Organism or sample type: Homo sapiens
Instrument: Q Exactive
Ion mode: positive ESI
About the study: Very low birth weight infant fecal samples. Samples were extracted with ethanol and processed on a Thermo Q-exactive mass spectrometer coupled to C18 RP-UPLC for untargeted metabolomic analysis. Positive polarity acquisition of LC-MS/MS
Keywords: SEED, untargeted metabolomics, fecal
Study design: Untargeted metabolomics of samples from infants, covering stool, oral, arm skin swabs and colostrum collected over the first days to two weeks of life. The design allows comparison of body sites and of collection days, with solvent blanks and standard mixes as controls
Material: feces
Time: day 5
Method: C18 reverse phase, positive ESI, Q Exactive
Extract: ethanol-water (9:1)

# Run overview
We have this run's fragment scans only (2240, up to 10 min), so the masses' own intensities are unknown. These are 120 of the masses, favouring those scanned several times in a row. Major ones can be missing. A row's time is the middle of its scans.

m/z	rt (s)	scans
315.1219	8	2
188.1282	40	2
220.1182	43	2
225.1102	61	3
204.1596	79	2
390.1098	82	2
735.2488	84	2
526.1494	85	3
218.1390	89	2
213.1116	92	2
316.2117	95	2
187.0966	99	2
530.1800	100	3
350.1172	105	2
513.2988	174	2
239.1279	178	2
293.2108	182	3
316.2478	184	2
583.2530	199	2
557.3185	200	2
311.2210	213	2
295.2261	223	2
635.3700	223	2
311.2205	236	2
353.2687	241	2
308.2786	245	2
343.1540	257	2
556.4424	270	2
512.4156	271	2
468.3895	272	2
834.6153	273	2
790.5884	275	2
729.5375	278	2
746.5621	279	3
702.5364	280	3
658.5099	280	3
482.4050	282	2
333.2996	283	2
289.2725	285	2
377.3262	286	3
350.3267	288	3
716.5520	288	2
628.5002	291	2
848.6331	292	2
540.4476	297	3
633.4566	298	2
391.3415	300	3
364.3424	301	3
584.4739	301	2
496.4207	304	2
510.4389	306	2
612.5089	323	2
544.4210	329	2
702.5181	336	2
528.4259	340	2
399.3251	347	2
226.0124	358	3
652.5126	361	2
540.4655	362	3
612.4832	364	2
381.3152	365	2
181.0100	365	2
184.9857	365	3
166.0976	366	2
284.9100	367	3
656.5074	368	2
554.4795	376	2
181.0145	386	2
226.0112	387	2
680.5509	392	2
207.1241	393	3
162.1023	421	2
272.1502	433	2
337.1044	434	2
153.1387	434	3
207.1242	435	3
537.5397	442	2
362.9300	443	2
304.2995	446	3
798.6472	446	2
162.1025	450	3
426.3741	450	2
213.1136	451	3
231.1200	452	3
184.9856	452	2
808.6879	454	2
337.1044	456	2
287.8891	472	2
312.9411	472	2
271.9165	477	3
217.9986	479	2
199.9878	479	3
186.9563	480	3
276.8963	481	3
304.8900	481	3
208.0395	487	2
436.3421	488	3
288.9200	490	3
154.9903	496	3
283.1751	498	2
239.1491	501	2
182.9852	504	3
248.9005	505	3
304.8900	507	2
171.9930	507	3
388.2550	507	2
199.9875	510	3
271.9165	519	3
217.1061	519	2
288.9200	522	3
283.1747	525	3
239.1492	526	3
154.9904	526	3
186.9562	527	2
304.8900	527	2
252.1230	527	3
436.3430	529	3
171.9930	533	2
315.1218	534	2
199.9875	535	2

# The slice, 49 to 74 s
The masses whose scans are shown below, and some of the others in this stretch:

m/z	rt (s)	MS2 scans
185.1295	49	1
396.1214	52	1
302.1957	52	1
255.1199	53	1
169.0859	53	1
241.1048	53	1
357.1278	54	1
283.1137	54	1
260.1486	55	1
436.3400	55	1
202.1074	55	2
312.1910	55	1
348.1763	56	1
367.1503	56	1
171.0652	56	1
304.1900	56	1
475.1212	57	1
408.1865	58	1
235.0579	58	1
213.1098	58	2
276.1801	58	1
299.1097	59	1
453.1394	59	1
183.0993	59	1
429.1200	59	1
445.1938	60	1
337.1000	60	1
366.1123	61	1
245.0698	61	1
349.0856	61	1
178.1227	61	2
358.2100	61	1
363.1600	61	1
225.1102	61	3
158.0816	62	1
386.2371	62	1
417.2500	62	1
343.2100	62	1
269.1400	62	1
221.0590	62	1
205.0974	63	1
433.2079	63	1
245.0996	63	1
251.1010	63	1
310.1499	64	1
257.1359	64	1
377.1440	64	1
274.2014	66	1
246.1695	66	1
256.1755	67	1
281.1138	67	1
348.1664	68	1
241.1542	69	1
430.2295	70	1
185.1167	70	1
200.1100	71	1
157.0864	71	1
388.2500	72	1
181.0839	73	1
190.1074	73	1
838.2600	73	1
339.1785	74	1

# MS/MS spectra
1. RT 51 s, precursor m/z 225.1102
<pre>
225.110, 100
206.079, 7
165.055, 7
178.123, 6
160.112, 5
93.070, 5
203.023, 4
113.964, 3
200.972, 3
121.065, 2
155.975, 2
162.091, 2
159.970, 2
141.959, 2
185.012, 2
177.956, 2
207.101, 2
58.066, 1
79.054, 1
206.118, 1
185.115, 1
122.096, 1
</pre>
Mass differences fit H2O to 207.101. Small ions: 160.112 C11H14N+, 122.096 C8H12N+, 58.066 C3H8N+. No formula scored well. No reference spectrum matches.

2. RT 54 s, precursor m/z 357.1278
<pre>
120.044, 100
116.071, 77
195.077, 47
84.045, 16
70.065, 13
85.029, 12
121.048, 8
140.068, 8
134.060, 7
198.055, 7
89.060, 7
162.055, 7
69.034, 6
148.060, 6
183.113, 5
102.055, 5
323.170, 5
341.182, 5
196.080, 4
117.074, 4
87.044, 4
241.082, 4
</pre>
C15H21N2O8+; most likely C15H20N2O8 as [M+H]+. No structure assigned. Class: Carboxylic acids and derivatives.
Peaks:
  69.034 C4H5O+
  70.065 C4H8N+
  84.045 C4H6NO+
  85.029 C4H5O2+
  87.044 C4H7O2+
  89.060 C4H9O2+
  102.055 C4H8NO2+
  116.071 C5H10NO2+
  120.044 C7H6NO+
  134.060 C8H8NO+
  148.060 C5H10NO4+
  162.055 C9H8NO2+ (loss of C6H13NO6)
  183.113 C9H15N2O2+ (loss of C6H6O6)
  195.077 C9H11N2O3+ (loss of C6H10O5)
  198.055 C12H8NO2+
Structure candidates for C15H20N2O8 [M+H]+, most likely first:
  O=C(O)CNC(=O)c1ccccc1NC1OC(CO)C(O)C(O)C1O (in silico) 0.13
  O=C(O)CNC(=O)c1ccc(NC2OC(CO)C(O)C(O)C2O)cc1 (in silico) 0.03
  other 0.84

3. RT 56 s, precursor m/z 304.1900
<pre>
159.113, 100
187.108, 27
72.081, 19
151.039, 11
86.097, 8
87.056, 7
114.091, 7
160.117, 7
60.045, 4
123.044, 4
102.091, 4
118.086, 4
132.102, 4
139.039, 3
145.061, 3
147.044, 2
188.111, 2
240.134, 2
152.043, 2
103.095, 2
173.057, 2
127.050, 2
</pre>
Small ions: 114.091 C6H12NO+, 87.056 C3H7N2O+, 86.097 C5H12N+, 72.081 C4H10N+. No formula scored well. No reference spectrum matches.

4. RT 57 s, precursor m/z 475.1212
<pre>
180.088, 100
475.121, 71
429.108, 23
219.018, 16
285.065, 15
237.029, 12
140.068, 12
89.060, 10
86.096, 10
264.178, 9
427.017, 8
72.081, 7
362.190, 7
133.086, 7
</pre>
The ion is C21H24NaO11+. This ion alone may not settle the call. Some main peaks are unassigned, so the spectrum may be mixed.

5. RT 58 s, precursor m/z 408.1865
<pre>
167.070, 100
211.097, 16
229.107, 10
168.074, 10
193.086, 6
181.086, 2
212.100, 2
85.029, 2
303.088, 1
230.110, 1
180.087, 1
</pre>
[M+NH4]+ of C17H26O10; a weak lead is COc1cc(CC(O)CO)cc(OC)c1OC1OC(CO)C(O)C(O)C1O or something close to it.
Peaks:
  167.070 C9H11O3+
  193.086 C11H13O3+
  211.097 C11H15O4+ (loss of C6H15NO6)
  229.107 C11H17O5+ (loss of C6H13NO5)

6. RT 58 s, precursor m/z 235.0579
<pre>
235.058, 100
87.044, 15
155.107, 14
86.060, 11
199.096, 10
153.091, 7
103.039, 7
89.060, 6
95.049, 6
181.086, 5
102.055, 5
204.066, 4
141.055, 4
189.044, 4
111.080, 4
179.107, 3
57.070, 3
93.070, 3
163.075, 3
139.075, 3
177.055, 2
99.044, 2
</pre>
Tentative composition C10H12NaO5+. This ion alone may not settle the call.

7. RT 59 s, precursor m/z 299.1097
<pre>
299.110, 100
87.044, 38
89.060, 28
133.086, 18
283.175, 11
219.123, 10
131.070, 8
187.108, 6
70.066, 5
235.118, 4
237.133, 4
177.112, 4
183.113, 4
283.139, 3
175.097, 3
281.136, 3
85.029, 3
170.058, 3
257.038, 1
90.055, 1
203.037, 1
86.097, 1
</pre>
Small ions: 133.086 C6H13O3+, 131.070 C6H11O3+, 89.060 C4H9O2+, 87.044 C4H7O2+, 85.029 C4H5O2+, 70.066 C4H8N+. No formula scored well. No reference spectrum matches.

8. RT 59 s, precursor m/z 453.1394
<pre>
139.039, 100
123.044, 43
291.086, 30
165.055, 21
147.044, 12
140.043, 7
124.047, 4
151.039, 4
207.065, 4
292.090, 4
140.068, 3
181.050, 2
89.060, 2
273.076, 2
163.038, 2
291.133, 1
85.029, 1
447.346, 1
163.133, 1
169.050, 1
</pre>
[M+H]+ of C21H24O11; a weak lead is Catechin 7-O-glucopyranoside, OCC1OC(Oc2cc(O)c3c(c2)OC(c2ccc(O)c(O)c2)C(O)C3)C(O)C(O)C1O or something close to it. Class: Flavonoids.
Peaks:
  123.044 C7H7O2+
  139.039 C7H7O3+
  147.044 C9H7O2+
  151.039 C8H7O3+
  165.055 C9H9O3+
  207.065 C11H11O4+
  291.086 C15H15O6+ (loss of C6H10O5)

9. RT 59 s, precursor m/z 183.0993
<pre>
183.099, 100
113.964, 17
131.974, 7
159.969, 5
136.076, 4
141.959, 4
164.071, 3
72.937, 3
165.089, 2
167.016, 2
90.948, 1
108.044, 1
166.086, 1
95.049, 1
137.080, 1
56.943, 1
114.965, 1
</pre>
The ion is C6H11N6O+. This scan alone may not settle the call.

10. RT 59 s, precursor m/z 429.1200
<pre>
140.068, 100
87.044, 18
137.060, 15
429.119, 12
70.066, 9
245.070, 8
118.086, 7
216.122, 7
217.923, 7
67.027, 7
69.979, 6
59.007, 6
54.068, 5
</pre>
Small ions: 118.086 C5H12NO2+, 87.044 C4H7O2+, 70.066 C4H8N+. No formula scored well. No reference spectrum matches.

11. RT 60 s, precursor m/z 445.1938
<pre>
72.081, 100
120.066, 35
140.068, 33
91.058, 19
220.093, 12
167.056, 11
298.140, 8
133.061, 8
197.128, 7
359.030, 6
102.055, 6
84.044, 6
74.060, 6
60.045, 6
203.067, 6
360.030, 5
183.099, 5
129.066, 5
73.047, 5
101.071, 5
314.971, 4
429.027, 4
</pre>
Small ions: 120.066 C4H10NO3+, 102.055 C4H8NO2+, 84.044 C4H6NO+, 74.060 C3H8NO+, 72.081 C4H10N+, 60.045 C2H6NO+. No formula scored well. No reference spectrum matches.

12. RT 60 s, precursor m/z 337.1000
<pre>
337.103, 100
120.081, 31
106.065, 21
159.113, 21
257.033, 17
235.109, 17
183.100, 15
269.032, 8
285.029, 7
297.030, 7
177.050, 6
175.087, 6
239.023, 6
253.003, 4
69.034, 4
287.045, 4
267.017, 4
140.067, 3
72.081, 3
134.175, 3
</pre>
Small ions: 159.113 C7H15N2O2+, 120.081 C8H10N+, 106.065 C7H8N+, 72.081 C4H10N+, 69.034 C4H5O+. Formula candidates: C13H18N2NaO7+, score 0.12. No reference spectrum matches.

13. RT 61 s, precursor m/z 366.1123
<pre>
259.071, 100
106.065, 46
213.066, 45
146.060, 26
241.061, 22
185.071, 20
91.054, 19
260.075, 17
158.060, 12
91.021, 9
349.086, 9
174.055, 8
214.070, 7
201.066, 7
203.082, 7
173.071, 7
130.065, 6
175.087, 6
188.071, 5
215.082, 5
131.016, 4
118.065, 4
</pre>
Tentative composition C16H20N3O5S+.
Peaks:
  91.021 C3H7OS+
  91.054 C7H7+
  106.065 C7H8N+
  118.065 C8H8N+
  130.065 C9H8N+
  131.016 C5H7O2S+
  146.060 C9H8NO+
  158.060 C10H8NO+
  173.071 C10H9N2O+ (loss of C6H11NO4S)
  174.055 C10H8NO2+ (loss of C6H12N2O3S)
  175.087 C10H11N2O+ (loss of C6H9NO4S)
  185.071 C11H9N2O+ (loss of C5H11NO4S)
  188.071 C11H10NO2+ (loss of C5H10N2O3S)
  201.066 C11H9N2O2+ (loss of C5H11NO3S)
  203.082 C11H11N2O2+ (loss of C5H9NO3S)
  213.066 C12H9N2O2+ (loss of C4H11NO3S)
  215.082 C12H11N2O2+ (loss of C4H9NO3S)
  241.061 C13H9N2O3+
  259.071 C13H11N2O4+ (loss of C3H9NOS)
  349.086 C16H17N2O5S+ (loss of NH3)

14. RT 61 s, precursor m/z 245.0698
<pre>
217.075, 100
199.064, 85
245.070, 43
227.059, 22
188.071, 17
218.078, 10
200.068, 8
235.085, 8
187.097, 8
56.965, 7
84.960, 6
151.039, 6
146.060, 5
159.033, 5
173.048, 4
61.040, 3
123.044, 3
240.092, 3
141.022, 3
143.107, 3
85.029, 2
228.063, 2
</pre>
Likely metal adduct ion.

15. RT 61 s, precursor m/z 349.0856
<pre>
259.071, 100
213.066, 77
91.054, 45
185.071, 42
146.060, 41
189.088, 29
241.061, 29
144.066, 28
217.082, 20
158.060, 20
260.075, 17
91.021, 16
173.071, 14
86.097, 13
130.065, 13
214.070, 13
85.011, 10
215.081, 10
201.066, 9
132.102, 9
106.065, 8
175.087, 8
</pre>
Tentative composition C16H17N2O5S+. This ion alone may not settle the call.
Peaks:
  85.011 C4H5S+
  91.021 C3H7OS+
  91.054 C7H7+
  106.065 C7H8N+
  130.065 C9H8N+
  144.066 C6H10NO3+
  146.060 C9H8NO+
  158.060 C10H8NO+ (loss of C6H9NO4S)
  173.071 C10H9N2O+ (loss of C6H8O4S)
  175.087 C10H11N2O+ (loss of C6H6O4S)
  185.071 C11H9N2O+ (loss of C5H8O4S)
  201.066 C11H9N2O2+ (loss of C5H8O3S)
  213.066 C12H9N2O2+ (loss of C4H8O3S)
  215.081 C12H11N2O2+ (loss of C4H6O3S)
  217.082 C8H13N2O5+ (loss of C8H4S)
  241.061 C13H9N2O3+ (loss of C3H8O2S)
  259.071 C13H11N2O4+ (loss of C3H6OS)

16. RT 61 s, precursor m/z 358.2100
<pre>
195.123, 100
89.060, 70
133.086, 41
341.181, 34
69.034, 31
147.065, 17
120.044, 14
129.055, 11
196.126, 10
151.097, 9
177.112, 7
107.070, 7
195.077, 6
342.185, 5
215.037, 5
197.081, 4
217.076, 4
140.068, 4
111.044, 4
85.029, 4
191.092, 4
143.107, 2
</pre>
Small ions: 133.086 C6H13O3+, 107.070 C4H11O3+, 89.060 C4H9O2+, 69.034 C4H5O+. No formula scored well. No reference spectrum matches.

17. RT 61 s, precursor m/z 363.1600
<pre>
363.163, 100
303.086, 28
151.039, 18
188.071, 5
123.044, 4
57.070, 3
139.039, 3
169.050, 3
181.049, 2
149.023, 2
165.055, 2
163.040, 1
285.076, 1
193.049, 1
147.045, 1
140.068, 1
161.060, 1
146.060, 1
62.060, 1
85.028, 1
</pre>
Small ions: 123.044 C7H7O2+, 57.070 C4H9+. No formula scored well. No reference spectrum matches.

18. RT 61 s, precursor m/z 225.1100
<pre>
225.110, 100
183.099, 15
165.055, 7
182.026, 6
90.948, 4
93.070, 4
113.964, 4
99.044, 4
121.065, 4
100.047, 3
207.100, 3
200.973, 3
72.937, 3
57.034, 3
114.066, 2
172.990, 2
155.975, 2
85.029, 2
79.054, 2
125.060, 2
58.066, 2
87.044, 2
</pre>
Tentative composition C10H18NaO4+. This scan alone may not settle the call.

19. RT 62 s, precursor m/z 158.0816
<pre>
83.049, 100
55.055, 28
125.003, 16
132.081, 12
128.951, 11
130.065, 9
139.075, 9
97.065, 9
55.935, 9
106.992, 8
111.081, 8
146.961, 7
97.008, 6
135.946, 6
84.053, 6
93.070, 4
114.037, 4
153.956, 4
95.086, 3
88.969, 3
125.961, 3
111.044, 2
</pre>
The ion is C7H12NO3+.
Peaks:
  55.055 C4H7+ (loss of C3H5NO3)
  83.049 C5H7O+ (loss of C2H5NO2)
  97.065 C6H9O+ (loss of CH3NO2)

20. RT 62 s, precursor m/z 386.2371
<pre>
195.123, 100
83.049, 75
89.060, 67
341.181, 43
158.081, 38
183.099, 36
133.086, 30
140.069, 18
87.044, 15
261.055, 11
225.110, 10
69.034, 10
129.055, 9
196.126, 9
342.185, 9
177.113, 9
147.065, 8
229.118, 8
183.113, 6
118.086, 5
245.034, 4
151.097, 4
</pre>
Mass differences fit C2H7N to 341.181. Small ions: 158.081 C7H12NO3+, 133.086 C6H13O3+, 129.055 C6H9O3+, 118.086 C5H12NO2+, 89.060 C4H9O2+, 87.044 C4H7O2+, 83.049 C5H7O+, 69.034 C4H5O+. No formula scored well. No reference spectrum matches.

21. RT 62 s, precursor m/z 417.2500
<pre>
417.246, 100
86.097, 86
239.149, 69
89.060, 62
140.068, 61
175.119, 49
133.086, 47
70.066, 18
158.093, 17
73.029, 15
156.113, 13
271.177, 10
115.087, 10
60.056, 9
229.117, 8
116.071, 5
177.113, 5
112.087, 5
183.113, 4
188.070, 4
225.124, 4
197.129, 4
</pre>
Small ions: 133.086 C6H13O3+, 116.071 C5H10NO2+, 115.087 C5H11N2O+, 112.087 C5H10N3+, 89.060 C4H9O2+, 86.097 C5H12N+, 73.029 C3H5O2+, 70.066 C4H8N+. No formula scored well. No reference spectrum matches.

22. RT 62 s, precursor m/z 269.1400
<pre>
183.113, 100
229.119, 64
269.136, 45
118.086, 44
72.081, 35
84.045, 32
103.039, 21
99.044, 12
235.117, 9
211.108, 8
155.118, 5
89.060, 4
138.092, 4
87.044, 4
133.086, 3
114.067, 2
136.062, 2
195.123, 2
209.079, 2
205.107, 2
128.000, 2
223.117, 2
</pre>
Small ions: 155.118 C8H15N2O+, 103.039 C4H7O3+, 99.044 C5H7O2+, 84.045 C4H6NO+, 72.081 C4H10N+. No formula scored well. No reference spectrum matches.

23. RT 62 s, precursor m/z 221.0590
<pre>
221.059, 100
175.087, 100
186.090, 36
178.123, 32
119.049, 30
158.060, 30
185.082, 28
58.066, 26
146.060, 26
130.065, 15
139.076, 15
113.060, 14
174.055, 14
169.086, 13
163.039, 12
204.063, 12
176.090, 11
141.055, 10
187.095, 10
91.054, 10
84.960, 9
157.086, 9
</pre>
Tentative composition C10H10ClN4+. This scan alone may not settle the call.

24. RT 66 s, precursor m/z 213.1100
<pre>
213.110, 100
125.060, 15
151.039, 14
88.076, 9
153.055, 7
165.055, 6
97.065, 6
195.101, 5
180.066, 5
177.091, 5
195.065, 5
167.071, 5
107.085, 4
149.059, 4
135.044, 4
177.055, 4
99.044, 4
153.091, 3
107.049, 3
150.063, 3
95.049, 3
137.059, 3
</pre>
Mass differences fit H2O to 195.101. Small ions: 167.071 C9H11O3+, 153.055 C8H9O3+, 107.085 C8H11+, 88.076 C4H10NO+. No formula scored well. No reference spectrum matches.

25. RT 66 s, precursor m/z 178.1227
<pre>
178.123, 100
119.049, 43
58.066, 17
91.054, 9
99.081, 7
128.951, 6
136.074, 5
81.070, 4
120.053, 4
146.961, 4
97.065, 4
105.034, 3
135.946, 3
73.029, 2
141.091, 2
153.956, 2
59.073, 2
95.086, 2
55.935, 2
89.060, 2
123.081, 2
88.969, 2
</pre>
C11H16NO+; most likely C11H16NO as [M]+. No structure assigned.
Peaks:
  58.066 C3H8N+ (loss of C8H8O)
  81.070 C6H9+ (loss of C5H7NO)
  91.054 C7H7+ (loss of C4H9NO)
  95.086 C7H11+ (loss of C4H5NO)
  97.065 C6H9O+ (loss of C5H7N)
  99.081 C6H11O+ (loss of C5H5N)
  105.034 C7H5O+ (loss of C4H11N)
  119.049 C8H7O+ (loss of C3H9N)
  178.123 C11H16NO+ precursor
Structure candidates for C11H16NO [M]+, most likely first:
  (2-formylphenyl)methyl-trimethylazanium, C[N+](C)(C)Cc1ccccc1C=O 0.35
  trimethyl(phenacyl)azanium, C[N+](C)(C)CC(=O)c1ccccc1 0.14
  (3-formylphenyl)methyl-trimethylazanium, C[N+](C)(C)Cc1cccc(C=O)c1 0.12
  (4-formylphenyl)methyl-trimethylazanium, C[N+](C)(C)Cc1ccc(C=O)cc1 0.10
  other 0.29

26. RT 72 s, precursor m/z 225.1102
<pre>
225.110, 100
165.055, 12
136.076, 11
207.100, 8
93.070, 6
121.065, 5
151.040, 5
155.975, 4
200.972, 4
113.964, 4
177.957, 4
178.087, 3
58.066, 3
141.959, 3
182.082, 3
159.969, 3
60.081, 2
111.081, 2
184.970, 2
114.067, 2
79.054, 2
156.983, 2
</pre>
Tentative composition C10H18NaO4+. This scan alone may not settle the call.

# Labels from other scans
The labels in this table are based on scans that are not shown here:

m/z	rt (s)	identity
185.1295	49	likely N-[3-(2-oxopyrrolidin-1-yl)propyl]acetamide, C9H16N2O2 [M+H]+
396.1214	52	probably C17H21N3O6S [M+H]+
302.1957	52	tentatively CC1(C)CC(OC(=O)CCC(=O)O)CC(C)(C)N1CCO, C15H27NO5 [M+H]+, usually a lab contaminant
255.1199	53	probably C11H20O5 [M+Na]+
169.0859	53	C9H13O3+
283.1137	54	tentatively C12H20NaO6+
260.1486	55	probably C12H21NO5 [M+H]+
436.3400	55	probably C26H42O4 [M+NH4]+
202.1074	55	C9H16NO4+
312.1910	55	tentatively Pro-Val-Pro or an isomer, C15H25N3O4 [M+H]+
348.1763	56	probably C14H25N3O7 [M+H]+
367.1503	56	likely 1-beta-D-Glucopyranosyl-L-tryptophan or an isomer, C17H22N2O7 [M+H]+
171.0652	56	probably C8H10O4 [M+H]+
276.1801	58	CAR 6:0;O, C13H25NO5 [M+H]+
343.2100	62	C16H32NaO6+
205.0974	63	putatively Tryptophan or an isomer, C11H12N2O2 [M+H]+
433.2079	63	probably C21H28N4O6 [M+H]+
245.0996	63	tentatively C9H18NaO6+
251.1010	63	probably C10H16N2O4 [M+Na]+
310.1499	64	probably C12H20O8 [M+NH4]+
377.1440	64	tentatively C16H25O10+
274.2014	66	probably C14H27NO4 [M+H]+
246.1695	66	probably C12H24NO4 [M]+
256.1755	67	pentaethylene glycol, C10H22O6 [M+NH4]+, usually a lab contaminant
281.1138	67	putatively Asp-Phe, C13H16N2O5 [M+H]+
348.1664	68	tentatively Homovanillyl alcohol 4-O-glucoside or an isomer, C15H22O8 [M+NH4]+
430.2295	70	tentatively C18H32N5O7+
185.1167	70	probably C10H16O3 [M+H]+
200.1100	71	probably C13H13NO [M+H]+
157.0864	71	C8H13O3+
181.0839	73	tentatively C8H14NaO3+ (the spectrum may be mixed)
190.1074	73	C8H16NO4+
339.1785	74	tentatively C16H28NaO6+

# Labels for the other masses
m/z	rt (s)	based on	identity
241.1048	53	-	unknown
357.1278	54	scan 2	probably C15H20N2O8 [M+H]+
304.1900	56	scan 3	unknown
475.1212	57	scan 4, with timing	probably [M+Na]+ of the molecule that gives 453.1394 (tentatively Catechin 7-O-glucopyranoside or an isomer)
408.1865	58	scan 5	tentatively COc1cc(CC(O)CO)cc(OC)c1OC1OC(CO)C(O)C(O)C1O or an isomer, C17H26O10 [M+NH4]+
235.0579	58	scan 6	tentatively C10H12NaO5+
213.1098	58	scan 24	unknown
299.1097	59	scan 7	unknown
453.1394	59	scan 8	tentatively Catechin 7-O-glucopyranoside or an isomer, C21H24O11 [M+H]+
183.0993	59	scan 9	probably C6H11N6O+
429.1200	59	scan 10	unknown
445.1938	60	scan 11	unknown
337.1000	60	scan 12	unknown
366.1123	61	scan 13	tentatively C16H20N3O5S+
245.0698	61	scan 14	probably a metal adduct ion
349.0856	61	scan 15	tentatively C16H17N2O5S+
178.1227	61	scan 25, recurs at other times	probably C11H16NO [M]+ (perhaps background, or a peak's tail)
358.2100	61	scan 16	unknown
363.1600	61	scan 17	unknown
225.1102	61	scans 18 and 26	tentatively C10H18NaO4+
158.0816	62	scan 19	C7H12NO3+
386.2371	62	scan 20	unknown
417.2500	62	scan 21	unknown
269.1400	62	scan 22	unknown
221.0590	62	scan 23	tentatively C10H10ClN4+
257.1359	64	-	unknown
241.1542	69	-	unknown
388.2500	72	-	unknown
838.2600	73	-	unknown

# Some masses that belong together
- At 59 s, 2 masses probably come from one molecule, tentatively Catechin 7-O-glucopyranoside or an isomer (C21H24O11): 453.1394 [M+H]+ and 475.1212 [M+Na]+.